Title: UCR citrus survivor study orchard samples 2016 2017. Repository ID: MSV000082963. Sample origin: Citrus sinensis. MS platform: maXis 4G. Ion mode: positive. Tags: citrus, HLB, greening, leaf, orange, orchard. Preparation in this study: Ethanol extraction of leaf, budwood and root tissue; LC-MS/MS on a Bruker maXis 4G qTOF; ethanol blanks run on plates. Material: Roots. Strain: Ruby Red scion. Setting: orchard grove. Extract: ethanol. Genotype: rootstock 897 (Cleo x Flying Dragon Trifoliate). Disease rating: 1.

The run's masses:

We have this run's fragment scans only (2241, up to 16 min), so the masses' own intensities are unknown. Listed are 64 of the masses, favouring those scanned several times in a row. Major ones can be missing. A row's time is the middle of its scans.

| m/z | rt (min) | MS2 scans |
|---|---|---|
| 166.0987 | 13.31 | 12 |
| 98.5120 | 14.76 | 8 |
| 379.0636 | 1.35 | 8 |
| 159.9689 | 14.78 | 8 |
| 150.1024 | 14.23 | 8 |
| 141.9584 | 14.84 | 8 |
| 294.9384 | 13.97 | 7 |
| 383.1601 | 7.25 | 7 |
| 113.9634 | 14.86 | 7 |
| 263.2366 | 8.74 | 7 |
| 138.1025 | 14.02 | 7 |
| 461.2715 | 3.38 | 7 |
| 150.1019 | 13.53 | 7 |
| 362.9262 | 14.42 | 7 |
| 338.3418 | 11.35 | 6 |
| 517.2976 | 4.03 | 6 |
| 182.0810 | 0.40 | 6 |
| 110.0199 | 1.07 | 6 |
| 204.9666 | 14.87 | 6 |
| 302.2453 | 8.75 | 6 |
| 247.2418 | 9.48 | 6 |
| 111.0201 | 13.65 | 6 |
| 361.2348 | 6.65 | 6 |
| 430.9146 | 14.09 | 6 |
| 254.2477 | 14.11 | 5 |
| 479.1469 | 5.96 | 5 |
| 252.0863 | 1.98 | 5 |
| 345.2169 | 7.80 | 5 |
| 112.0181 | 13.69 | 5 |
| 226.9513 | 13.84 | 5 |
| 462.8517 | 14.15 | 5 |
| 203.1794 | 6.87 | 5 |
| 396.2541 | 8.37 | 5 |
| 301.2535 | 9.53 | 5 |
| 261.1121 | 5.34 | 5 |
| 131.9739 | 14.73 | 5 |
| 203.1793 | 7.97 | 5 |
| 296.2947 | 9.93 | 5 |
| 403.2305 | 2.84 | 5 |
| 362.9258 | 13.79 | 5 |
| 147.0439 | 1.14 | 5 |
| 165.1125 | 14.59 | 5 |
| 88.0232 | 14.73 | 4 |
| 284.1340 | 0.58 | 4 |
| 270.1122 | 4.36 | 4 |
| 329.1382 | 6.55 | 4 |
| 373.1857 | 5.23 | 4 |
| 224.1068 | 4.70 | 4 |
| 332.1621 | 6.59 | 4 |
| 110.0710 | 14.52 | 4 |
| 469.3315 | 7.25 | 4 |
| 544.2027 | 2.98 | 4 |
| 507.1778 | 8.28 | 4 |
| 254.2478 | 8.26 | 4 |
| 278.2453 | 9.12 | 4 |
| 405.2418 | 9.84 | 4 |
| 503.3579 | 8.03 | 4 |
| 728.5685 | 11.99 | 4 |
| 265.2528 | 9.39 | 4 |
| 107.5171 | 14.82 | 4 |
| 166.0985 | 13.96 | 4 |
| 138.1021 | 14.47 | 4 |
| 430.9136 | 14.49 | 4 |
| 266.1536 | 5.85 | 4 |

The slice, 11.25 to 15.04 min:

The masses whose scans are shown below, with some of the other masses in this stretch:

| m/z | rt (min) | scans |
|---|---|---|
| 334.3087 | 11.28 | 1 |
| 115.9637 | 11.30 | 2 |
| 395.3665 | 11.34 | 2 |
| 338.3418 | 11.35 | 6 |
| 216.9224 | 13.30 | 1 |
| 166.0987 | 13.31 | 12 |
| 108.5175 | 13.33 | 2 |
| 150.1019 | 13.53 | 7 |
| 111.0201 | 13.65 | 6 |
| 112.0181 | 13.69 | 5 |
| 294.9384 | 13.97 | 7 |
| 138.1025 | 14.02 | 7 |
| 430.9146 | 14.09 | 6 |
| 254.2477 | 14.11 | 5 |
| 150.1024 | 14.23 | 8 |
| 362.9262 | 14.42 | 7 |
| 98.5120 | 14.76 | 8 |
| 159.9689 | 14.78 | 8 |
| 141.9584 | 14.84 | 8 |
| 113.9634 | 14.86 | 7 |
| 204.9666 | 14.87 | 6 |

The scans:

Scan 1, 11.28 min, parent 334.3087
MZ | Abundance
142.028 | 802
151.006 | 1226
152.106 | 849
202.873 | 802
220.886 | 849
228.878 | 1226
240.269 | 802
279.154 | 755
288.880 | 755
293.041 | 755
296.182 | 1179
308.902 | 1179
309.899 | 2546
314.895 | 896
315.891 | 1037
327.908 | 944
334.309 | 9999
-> Tentative composition C20H41NNaO+. Another ion of the same compound would help confirm this.

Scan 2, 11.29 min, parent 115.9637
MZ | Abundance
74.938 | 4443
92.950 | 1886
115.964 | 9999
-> Reads as inorganic or metal-containing ion. This scan alone may not settle the call.

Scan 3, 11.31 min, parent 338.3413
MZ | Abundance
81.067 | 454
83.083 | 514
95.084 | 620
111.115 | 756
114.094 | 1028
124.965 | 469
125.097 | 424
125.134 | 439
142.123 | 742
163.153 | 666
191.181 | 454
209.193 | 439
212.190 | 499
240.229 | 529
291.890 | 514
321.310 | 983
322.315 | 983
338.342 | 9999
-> Tentative composition C22H44NO+.

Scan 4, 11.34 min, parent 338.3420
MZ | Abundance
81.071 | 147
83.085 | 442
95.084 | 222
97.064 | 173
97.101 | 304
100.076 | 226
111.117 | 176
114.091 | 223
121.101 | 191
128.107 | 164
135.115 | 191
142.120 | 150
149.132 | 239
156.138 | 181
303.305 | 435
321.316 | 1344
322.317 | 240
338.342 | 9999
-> A weak lead: FA 22:1 amide, C22H43NO, [M+H]+.
Peak formulas, by exact mass:
83.085 C6H11+
95.084 C7H11+
97.064 C6H9O+
97.101 C7H13+
100.076 C5H10NO+
111.117 C8H15+
114.091 C6H12NO+
121.101 C9H13+
128.107 C7H14NO+
149.132 C11H17+
156.138 C9H18NO+ loss of C13H26
303.305 C22H39+ loss of H2O + NH3
321.316 C22H41O+ loss of NH3
338.342 C22H44NO+ precursor

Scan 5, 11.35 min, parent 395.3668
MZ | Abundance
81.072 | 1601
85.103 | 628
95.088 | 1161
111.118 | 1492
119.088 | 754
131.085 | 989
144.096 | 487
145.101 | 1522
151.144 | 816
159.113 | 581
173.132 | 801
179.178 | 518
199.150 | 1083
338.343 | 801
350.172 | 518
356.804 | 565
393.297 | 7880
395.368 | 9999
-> Tentative composition C29H47+. This scan alone may not settle the call.

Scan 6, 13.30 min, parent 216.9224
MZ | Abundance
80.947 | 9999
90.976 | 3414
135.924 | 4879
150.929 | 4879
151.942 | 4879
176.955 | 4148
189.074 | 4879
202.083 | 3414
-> Reads as inorganic or metal-containing ion.

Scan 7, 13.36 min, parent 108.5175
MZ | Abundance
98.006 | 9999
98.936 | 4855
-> Reads as inorganic or metal-containing ion. This scan alone may not settle the call.

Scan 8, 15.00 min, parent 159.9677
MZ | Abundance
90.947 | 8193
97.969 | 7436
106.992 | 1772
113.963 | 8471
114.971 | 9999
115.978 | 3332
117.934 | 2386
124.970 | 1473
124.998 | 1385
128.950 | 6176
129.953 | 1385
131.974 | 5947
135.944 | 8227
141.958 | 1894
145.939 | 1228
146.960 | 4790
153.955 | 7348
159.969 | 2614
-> Reads as inorganic or metal-containing ion.

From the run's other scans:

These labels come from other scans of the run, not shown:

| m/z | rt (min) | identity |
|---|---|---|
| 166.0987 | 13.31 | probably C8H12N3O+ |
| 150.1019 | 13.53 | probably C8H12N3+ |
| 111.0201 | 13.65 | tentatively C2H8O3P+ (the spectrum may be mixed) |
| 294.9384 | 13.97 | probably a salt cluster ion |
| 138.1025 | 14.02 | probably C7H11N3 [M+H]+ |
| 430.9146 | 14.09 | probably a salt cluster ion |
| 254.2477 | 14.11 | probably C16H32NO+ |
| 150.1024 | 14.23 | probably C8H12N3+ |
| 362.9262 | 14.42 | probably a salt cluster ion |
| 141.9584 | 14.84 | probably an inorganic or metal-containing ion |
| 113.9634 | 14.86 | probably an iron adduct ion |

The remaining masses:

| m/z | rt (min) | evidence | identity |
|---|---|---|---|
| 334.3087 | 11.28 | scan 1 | tentatively C20H41NNaO+ |
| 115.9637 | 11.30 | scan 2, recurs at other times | probably an inorganic or metal-containing ion (perhaps background, or a peak's tail) |
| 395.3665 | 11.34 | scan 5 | tentatively C29H47+ |
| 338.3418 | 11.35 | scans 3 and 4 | tentatively FA 22:1 amide, C22H43NO [M+H]+, usually a lab contaminant |
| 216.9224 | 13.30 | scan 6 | probably an inorganic or metal-containing ion |
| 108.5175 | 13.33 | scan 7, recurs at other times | probably an inorganic or metal-containing ion (perhaps background, or a peak's tail) |
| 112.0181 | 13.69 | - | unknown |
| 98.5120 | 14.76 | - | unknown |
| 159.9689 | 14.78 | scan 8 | probably an inorganic or metal-containing ion |
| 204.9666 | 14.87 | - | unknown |